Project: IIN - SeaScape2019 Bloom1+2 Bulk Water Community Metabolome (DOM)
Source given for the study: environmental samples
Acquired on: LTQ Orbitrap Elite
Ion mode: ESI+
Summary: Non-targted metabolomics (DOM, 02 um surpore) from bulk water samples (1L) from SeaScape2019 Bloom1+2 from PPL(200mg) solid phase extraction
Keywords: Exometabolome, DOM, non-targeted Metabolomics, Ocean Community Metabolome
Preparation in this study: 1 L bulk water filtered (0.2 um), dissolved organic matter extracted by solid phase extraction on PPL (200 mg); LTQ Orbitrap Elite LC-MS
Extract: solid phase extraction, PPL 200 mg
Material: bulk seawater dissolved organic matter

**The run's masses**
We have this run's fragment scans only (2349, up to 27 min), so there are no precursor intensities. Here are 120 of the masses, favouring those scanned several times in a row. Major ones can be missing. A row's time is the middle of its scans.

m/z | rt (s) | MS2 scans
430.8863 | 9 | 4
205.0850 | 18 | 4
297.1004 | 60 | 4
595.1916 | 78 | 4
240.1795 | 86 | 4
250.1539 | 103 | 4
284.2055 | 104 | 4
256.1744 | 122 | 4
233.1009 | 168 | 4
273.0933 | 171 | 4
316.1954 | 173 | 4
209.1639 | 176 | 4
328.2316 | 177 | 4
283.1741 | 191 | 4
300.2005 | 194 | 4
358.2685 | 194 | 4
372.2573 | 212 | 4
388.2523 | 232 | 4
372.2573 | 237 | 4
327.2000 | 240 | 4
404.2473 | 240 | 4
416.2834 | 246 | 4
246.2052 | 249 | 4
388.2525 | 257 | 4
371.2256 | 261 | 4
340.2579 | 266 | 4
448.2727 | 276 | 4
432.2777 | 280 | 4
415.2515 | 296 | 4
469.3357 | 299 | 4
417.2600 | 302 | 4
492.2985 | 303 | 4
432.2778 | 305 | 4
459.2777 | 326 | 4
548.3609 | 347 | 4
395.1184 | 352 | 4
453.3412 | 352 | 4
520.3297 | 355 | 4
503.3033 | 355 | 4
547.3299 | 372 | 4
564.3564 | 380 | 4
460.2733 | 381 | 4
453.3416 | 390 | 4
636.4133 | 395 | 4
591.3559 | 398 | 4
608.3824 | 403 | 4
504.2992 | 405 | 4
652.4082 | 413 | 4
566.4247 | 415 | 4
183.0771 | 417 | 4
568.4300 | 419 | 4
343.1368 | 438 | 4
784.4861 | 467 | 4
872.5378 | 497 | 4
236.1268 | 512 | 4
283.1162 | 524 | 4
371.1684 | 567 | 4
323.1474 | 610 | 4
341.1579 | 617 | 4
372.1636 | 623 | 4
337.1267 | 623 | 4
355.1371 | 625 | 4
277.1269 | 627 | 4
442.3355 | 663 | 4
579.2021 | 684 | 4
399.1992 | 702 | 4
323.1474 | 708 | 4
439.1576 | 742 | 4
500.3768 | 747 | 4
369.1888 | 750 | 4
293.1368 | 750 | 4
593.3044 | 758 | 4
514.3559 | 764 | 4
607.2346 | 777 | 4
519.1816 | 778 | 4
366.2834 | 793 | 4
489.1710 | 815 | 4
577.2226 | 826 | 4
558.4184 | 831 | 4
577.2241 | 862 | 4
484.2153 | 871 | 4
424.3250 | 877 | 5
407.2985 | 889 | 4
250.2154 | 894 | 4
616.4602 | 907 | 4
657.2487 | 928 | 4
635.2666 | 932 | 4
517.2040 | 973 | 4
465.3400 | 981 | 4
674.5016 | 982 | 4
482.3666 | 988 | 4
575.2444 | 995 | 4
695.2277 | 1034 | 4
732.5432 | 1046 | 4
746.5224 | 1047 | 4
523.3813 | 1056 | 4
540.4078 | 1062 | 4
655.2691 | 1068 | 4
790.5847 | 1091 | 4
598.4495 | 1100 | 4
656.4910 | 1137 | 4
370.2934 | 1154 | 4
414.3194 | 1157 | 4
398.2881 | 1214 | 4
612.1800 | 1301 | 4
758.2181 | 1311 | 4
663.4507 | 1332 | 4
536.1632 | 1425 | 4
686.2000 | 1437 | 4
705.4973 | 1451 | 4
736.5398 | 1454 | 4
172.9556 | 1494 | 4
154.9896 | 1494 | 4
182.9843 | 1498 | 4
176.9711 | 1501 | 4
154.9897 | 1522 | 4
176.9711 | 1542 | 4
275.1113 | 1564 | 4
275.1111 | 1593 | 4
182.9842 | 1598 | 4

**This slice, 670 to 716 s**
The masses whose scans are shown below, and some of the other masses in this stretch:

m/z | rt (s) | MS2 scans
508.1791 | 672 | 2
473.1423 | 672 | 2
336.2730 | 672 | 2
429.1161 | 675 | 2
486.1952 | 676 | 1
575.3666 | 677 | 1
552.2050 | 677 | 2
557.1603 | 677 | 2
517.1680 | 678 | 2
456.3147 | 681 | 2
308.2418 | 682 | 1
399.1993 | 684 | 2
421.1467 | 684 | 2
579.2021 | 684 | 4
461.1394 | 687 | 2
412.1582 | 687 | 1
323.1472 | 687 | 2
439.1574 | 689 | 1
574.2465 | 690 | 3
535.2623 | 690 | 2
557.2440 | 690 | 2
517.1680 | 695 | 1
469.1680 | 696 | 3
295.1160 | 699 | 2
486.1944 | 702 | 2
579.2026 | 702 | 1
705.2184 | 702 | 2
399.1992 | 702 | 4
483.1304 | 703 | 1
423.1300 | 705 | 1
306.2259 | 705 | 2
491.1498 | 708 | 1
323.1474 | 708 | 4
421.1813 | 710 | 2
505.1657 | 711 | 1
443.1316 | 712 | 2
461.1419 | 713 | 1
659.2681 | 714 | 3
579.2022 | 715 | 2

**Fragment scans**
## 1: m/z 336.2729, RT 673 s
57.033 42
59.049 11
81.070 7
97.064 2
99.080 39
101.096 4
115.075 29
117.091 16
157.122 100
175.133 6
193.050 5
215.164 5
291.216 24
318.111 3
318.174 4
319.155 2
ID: Composition C17H38NO5+; not identified further. Class: Organooxygen compounds.
Fragment ions: 291.216 C15H31O5+ (loss of C2H7N) | 175.133 C9H19O3+ | 157.122 C9H17O2+ | 117.091 C6H13O2+ | 115.075 C6H11O2+ | 101.096 C6H13O+ | 99.080 C6H11O+ | 81.070 C6H9+ | 59.049 C3H7O+ | 57.033 C3H5O+

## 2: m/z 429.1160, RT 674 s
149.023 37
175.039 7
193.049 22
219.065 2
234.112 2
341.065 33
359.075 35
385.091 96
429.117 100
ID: Composition C22H21O9+; not identified further. Class: Carboxylic acids and derivatives.
Fragment ions: 429.117 C22H21O9+ (precursor) | 385.091 C20H17O8+ (loss of C2H4O) | 359.075 C18H15O8+ (loss of C4H6O) | 341.065 C18H13O7+ (loss of C4H8O2) | 193.049 C10H9O4+ | 175.039 C10H7O3+ | 149.023 C8H5O3+

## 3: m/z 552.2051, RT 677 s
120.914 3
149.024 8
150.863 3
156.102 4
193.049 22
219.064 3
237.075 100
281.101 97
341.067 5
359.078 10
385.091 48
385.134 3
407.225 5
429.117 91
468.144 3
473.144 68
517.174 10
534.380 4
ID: Ion C26H34NO12+, likely [M+NH4]+ of C26H30O12; structure open.
Chance of each structure for C26H30O12 [M+NH4]+: O=C(OCCOCCO)c1ccc(C(=O)OCCOC(=O)c2ccc(C(=O)OCCOCCO)cc2)cc1 (in silico), p=0.19 | other, p=0.81
Fragment ions: 473.144 C24H25O10+ | 281.101 C14H17O6+ | 237.075 C12H13O5+ | 193.049 C10H9O4+

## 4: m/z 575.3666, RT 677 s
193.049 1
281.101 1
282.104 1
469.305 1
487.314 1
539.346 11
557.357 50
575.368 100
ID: Tentative composition C32H51N2O7+.
Fragment ions: 575.368 C32H51N2O7+ (precursor) | 557.357 C32H49N2O6+ (loss of H2O) | 539.346 C32H47N2O5+ (loss of 2 H2O)

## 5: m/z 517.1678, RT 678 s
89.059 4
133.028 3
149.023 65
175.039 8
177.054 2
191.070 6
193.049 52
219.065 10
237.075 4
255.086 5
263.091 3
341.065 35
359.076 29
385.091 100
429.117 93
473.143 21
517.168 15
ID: Comes out with scan 3, and the two masses fit one molecule, C26H30O12, as [M+NH4]+ there and [M+H-H2O]+ here. The ion is then C26H29O11+.
Fragment ions: 517.168 C26H29O11+ (precursor) | 473.143 C24H25O10+ (loss of C2H4O) | 429.117 C22H21O9+ (loss of C4H8O2) | 385.091 C20H17O8+ | 359.076 C18H15O8+ | 341.065 C18H13O7+ | 255.086 C12H15O6+ | 219.065 C12H11O4+ | 193.049 C10H9O4+ | 191.070 C11H11O3+ | 175.039 C10H7O3+ | 149.023 C8H5O3+ | 89.059 C4H9O2+

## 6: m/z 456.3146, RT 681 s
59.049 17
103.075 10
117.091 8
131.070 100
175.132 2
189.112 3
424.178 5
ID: Ion C21H46NO9+, likely [M+NH4]+ of C21H42O9; structure open. Class: Organooxygen compounds.
Chance of each structure for C21H42O9 [M+NH4]+: CC(O)COC(C)COC(C)COC(C)COC(C)COC(C)COC(C)C(=O)O (in silico), p=0.15 | CC(O)COC(C)COC(C)COC(C)COC(C)COC(C)COCCC(=O)O, p=0.05 | other, p=0.80
Fragment ions: 131.070 C6H11O3+ | 117.091 C6H13O2+ | 103.075 C5H11O2+ | 59.049 C3H7O+

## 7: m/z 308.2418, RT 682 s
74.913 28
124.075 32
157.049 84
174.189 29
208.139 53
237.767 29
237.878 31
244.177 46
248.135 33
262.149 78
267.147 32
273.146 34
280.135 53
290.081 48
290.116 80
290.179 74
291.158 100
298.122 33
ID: Tentative composition C15H34NO5+. This ion alone may not settle the call. Some main peaks are unassigned, so the spectrum may be mixed.

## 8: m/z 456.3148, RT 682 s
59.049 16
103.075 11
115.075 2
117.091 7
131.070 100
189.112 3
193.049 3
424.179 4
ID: Ion C21H46NO9+, likely [M+NH4]+ of C21H42O9; structure open. Class: Organooxygen compounds.
Chance of each structure for C21H42O9 [M+NH4]+: CC(O)COC(C)COC(C)COC(C)COC(C)COC(C)COC(C)C(=O)O (in silico), p=0.15 | CC(O)COC(C)COC(C)COC(C)COC(C)COC(C)COCCC(=O)O, p=0.05 | other, p=0.80
Fragment ions: 131.070 C6H11O3+ | 117.091 C6H13O2+ | 103.075 C5H11O2+ | 59.049 C3H7O+

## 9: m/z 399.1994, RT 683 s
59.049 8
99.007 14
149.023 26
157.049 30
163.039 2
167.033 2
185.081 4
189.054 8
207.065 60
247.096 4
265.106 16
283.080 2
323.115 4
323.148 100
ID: Ion C20H31O8+, likely [M+H]+ of C20H30O8; structure open. Class: Benzene and substituted derivatives.
Chance of each structure for C20H30O8 [M+H]+: bis[2-(2-hydroxypropoxy)propyl] benzene-1,4-dicarboxylate, CC(O)COC(C)COC(=O)c1ccc(C(=O)OCC(C)OCC(C)O)cc1, p=0.31 | CC(O)COCC(C)OC(=O)c1ccc(C(=O)OC(C)COCC(C)O)cc1, p=0.12 | bis[3-(3-hydroxypropoxy)propyl] benzene-1,4-dicarboxylate, O=C(OCCCOCCCO)c1ccc(C(=O)OCCCOCCCO)cc1, p=0.04 | other, p=0.53
Fragment ions: 323.148 C17H23O6+ (loss of C3H8O2) | 265.106 C14H17O5+ | 207.065 C11H11O4+ | 189.054 C11H9O3+ | 157.049 C7H9O4+ | 149.023 C8H5O3+ | 99.007 C4H3O3+ | 59.049 C3H7O+

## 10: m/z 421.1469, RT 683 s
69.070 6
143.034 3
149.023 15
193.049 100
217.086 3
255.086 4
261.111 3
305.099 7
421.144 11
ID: Tentative composition C21H25O9+.
Fragment ions: 421.144 C21H25O9+ (precursor) | 255.086 C12H15O6+ | 193.049 C10H9O4+ | 149.023 C8H5O3+ | 69.070 C5H9+

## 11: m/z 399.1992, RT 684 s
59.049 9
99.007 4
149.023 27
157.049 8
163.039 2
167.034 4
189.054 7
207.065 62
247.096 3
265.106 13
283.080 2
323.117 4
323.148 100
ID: Ion C20H31O8+, likely [M+H]+ of C20H30O8; structure open. Class: Benzene and substituted derivatives.
Chance of each structure for C20H30O8 [M+H]+: bis[2-(2-hydroxypropoxy)propyl] benzene-1,4-dicarboxylate, CC(O)COC(C)COC(=O)c1ccc(C(=O)OCC(C)OCC(C)O)cc1, p=0.31 | CC(O)COCC(C)OC(=O)c1ccc(C(=O)OC(C)COCC(C)O)cc1, p=0.12 | bis[3-(3-hydroxypropoxy)propyl] benzene-1,4-dicarboxylate, O=C(OCCCOCCCO)c1ccc(C(=O)OCCCOCCCO)cc1, p=0.04 | other, p=0.53
Fragment ions: 323.148 C17H23O6+ (loss of C3H8O2) | 265.106 C14H17O5+ | 207.065 C11H11O4+ | 189.054 C11H9O3+ | 157.049 C7H9O4+ | 149.023 C8H5O3+ | 59.049 C3H7O+

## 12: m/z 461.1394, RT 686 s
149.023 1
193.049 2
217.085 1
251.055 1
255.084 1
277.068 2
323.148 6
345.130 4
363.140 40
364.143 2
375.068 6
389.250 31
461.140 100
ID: Ion C21H26NaO10+, likely [M+Na]+ of C21H26O10; structure open.
Fragment ions: 461.140 C21H26NaO10+ (precursor) | 375.068 C16H16NaO9+ (loss of C5H10O) | 363.140 C17H24NaO7+ (loss of C4H2O3) | 345.130 C17H22NaO6+ | 323.148 C17H23O6+ | 277.068 C12H14NaO6+ | 193.049 C10H9O4+

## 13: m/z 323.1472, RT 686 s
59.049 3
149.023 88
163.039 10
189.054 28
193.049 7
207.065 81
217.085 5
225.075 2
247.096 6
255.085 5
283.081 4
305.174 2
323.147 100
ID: Composition C17H23O6+; not identified further. Class: Benzene and substituted derivatives.
Fragment ions: 323.147 C17H23O6+ (precursor) | 255.085 C12H15O6+ (loss of C5H8) | 247.096 C14H15O4+ (loss of C3H8O2) | 217.085 C13H13O3+ | 207.065 C11H11O4+ | 193.049 C10H9O4+ | 189.054 C11H9O3+ | 163.039 C9H7O3+ | 149.023 C8H5O3+

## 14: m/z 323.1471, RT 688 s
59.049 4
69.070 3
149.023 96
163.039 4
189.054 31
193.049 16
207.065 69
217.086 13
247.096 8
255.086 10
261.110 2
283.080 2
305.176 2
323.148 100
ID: Composition C17H23O6+; not identified further. Class: Benzene and substituted derivatives.
Fragment ions: 323.148 C17H23O6+ (precursor) | 255.086 C12H15O6+ (loss of C5H8) | 247.096 C14H15O4+ (loss of C3H8O2) | 217.086 C13H13O3+ | 207.065 C11H11O4+ | 193.049 C10H9O4+ | 189.054 C11H9O3+ | 149.023 C8H5O3+ | 59.049 C3H7O+

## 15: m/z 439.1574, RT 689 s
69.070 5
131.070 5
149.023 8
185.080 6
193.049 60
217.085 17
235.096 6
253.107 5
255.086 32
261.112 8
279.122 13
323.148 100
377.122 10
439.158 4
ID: Comes out with scan 12, and the two masses fit one molecule, C21H26O10, as [M+Na]+ there and [M+H]+ here. So this ion is probably C21H27O10+.
Fragment ions: 439.158 C21H27O10+ (precursor) | 377.122 C19H21O8+ (loss of C2H6O2) | 323.148 C17H23O6+ | 279.122 C15H19O5+ | 261.112 C15H17O4+ | 255.086 C12H15O6+ | 253.107 C13H17O5+ | 235.096 C13H15O4+ | 217.085 C13H13O3+ | 193.049 C10H9O4+ | 185.080 C9H13O4+ | 149.023 C8H5O3+ | 131.070 C6H11O3+ | 69.070 C5H9+

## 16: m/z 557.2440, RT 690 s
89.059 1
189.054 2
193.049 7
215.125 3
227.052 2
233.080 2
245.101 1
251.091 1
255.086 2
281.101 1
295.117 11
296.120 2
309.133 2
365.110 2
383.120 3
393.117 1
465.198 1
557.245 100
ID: Ion C27H38N2NaO9+, likely [M+Na]+ of C27H38N2O9; structure open. This ion alone may not settle the call.
Fragment ions: 557.245 C27H38N2NaO9+ (precursor) | 465.198 C24H30N2NaO6+ (loss of C3H8O3) | 393.117 C19H21O9+ | 383.120 C18H20N2NaO6+ | 365.110 C18H18N2NaO5+ | 309.133 C16H21O6+ | 295.117 C15H19O6+ | 281.101 C14H17O6+ | 255.086 C12H15O6+ | 251.091 C13H15O5+ | 245.101 C11H17O6+ | 233.080 C13H13O4+ | 227.052 C8H12NaO6+ | 215.125 C9H20NaO4+ | 193.049 C10H9O4+ | 189.054 C11H9O3+ | 89.059 C4H9O2+

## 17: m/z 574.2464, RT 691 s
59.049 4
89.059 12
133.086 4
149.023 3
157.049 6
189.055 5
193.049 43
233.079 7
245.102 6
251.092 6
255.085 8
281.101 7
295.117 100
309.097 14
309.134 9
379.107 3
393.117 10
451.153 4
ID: Ion C26H40NO13+, likely [M+NH4]+ of C26H36O13; structure open.
Fragment ions: 295.117 C15H19O6+ | 281.101 C14H17O6+ | 255.085 C12H15O6+ | 233.079 C13H13O4+ | 193.049 C10H9O4+ | 189.055 C11H9O3+ | 157.049 C7H9O4+ | 89.059 C4H9O2+ | 59.049 C3H7O+

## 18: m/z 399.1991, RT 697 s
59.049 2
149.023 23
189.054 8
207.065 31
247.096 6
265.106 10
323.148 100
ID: Ion C20H31O8+, likely [M+H]+ of C20H30O8; structure open. Class: Benzene and substituted derivatives.
Chance of each structure for C20H30O8 [M+H]+: bis[2-(2-hydroxypropoxy)propyl] benzene-1,4-dicarboxylate, CC(O)COC(C)COC(=O)c1ccc(C(=O)OCC(C)OCC(C)O)cc1, p=0.31 | CC(O)COCC(C)OC(=O)c1ccc(C(=O)OC(C)COCC(C)O)cc1, p=0.12 | bis[3-(3-hydroxypropoxy)propyl] benzene-1,4-dicarboxylate, O=C(OCCCOCCCO)c1ccc(C(=O)OCCCOCCCO)cc1, p=0.04 | other, p=0.53
Fragment ions: 323.148 C17H23O6+ (loss of C3H8O2) | 265.106 C14H17O5+ | 207.065 C11H11O4+ | 189.054 C11H9O3+ | 149.023 C8H5O3+

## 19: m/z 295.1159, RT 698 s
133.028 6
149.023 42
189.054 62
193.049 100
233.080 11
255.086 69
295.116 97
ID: Composition C15H19O6+; not identified further. Class: Benzene and substituted derivatives.
Fragment ions: 295.116 C15H19O6+ (precursor) | 255.086 C12H15O6+ (loss of C3H4) | 233.080 C13H13O4+ (loss of C2H6O2) | 193.049 C10H9O4+ | 189.054 C11H9O3+ | 149.023 C8H5O3+ | 133.028 C8H5O2+

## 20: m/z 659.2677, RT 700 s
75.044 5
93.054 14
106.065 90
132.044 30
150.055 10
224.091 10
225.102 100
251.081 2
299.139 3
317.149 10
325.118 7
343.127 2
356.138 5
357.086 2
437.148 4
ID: Ion C35H39N4O9+, likely [M+H]+ of C35H38N4O9; structure open. Class: Benzene and substituted derivatives.
Chance of each structure for C35H38N4O9 [M+H]+: O=C(Nc1ccc(Cc2ccc(NC(=O)OCC(O)CO)cc2)cc1)Nc1ccc(Cc2ccc(NC(=O)OCC(O)CO)cc2)cc1 (in silico), p=0.20 | other, p=0.80
Fragment ions: 356.138 C22H18N3O2+ | 325.118 C18H17N2O4+ | 317.149 C17H21N2O4+ | 225.102 C14H13N2O+ | 224.091 C11H14NO4+ | 150.055 C8H8NO2+ | 132.044 C8H6NO+ | 106.065 C7H8N+ | 93.054 C3H9O3+ | 75.044 C3H7O2+

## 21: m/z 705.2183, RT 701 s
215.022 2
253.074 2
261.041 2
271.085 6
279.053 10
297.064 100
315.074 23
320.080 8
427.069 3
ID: Ranked ion formulas (unconfirmed): C34H39ClFN2O11+, score 0.81. If right, neutral C34H38ClFN2O11, [M+H]+. Assuming C34H39ClFN2O11+: assigned ions: 297.064 C10H15ClFN2O5+, 271.085 C9H17ClFN2O4+. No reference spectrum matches.

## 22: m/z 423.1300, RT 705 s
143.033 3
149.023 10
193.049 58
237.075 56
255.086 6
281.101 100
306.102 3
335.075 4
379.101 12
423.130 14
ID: Ranked ion formulas (unconfirmed): C20H24ClN2O6+, score 0.12. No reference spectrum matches.

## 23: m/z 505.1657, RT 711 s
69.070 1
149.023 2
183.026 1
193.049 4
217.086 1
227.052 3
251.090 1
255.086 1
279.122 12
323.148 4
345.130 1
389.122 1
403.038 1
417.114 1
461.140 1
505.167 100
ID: Ion C23H30NaO11+, likely [M+Na]+ of C23H30O11; structure open.
Fragment ions: 505.167 C23H30NaO11+ (precursor) | 461.140 C21H26NaO10+ (loss of C2H4O) | 417.114 C19H22NaO9+ (loss of C4H8O2) | 389.122 C20H21O8+ | 345.130 C17H22NaO6+ | 323.148 C17H23O6+ | 279.122 C15H19O5+ | 255.086 C12H15O6+ | 251.090 C13H15O5+ | 227.052 C8H12NaO6+ | 217.086 C13H13O3+ | 193.049 C10H9O4+ | 183.026 C6H8NaO5+ | 149.023 C8H5O3+ | 69.070 C5H9+

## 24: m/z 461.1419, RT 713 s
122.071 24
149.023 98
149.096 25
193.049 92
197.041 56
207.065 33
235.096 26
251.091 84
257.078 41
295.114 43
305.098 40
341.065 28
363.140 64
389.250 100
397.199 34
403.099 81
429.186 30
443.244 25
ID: Tentative composition C23H25O10+.

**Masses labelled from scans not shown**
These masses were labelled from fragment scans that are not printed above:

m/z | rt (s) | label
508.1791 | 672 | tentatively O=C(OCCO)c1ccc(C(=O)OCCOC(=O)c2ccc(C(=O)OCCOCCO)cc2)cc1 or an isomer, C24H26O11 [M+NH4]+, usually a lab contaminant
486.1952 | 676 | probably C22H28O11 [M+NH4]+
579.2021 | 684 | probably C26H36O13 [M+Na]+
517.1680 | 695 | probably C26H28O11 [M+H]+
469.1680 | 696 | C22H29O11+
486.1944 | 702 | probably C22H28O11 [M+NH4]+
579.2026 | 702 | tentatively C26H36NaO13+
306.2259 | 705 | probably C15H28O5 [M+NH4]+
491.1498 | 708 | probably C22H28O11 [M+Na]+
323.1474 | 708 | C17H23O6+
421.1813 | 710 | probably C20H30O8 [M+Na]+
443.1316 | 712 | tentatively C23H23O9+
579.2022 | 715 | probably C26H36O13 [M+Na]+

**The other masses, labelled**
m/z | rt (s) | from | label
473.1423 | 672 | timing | probably [M+H-H2O]+ of the molecule that gives 508.1791 (C24H26O11), usually a lab contaminant
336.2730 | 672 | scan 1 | C17H38NO5+
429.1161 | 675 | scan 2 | C22H21O9+
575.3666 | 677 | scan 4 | tentatively C32H51N2O7+
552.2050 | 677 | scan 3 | probably C26H30O12 [M+NH4]+
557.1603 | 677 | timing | probably [M+Na]+ of the molecule that gives 552.2050 (C26H30O12)
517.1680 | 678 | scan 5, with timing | probably [M+H-H2O]+ of the molecule that gives 552.2050 (C26H30O12)
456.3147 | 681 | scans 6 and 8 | probably C21H42O9 [M+NH4]+
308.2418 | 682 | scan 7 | tentatively C15H34NO5+ (the spectrum may be mixed)
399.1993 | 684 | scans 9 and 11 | probably C20H30O8 [M+H]+
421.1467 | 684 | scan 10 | tentatively C21H25O9+
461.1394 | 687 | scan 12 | probably C21H26O10 [M+Na]+
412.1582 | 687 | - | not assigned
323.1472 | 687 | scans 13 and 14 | C17H23O6+
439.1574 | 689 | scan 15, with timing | probably [M+H]+ of the molecule that gives 461.1394 (C21H26O10)
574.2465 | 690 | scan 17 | probably C26H36O13 [M+NH4]+
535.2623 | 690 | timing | probably [M+H]+ of the molecule that gives 557.2440 (C27H38N2O9)
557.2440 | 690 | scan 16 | probably C27H38N2O9 [M+Na]+
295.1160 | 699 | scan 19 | C15H19O6+
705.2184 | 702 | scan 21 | not assigned
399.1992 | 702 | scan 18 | probably C20H30O8 [M+H]+
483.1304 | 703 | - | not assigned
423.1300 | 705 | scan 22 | not assigned
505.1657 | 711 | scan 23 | probably C23H30O11 [M+Na]+
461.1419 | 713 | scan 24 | tentatively C23H25O10+
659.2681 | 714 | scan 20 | probably C35H38N4O9 [M+H]+

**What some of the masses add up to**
- At 672 s, 2 masses probably come from one molecule, tentatively O=C(OCCO)c1ccc(C(=O)OCCOC(=O)c2ccc(C(=O)OCCOCCO)cc2)cc1 or an isomer (C24H26O11), usually a lab contaminant: 508.1791 [M+NH4]+ and 473.1423 [M+H-H2O]+.
- At 677 s, 3 masses probably come from one molecule, C26H30O12: 552.2050 [M+NH4]+, 557.1603 [M+Na]+ and 517.1680 [M+H-H2O]+.
- At 687 s, 2 masses probably come from one molecule, C21H26O10: 461.1394 [M+Na]+ and 439.1574 [M+H]+.
- At 690 s, 2 masses probably come from one molecule, C27H38N2O9: 557.2440 [M+Na]+ and 535.2623 [M+H]+.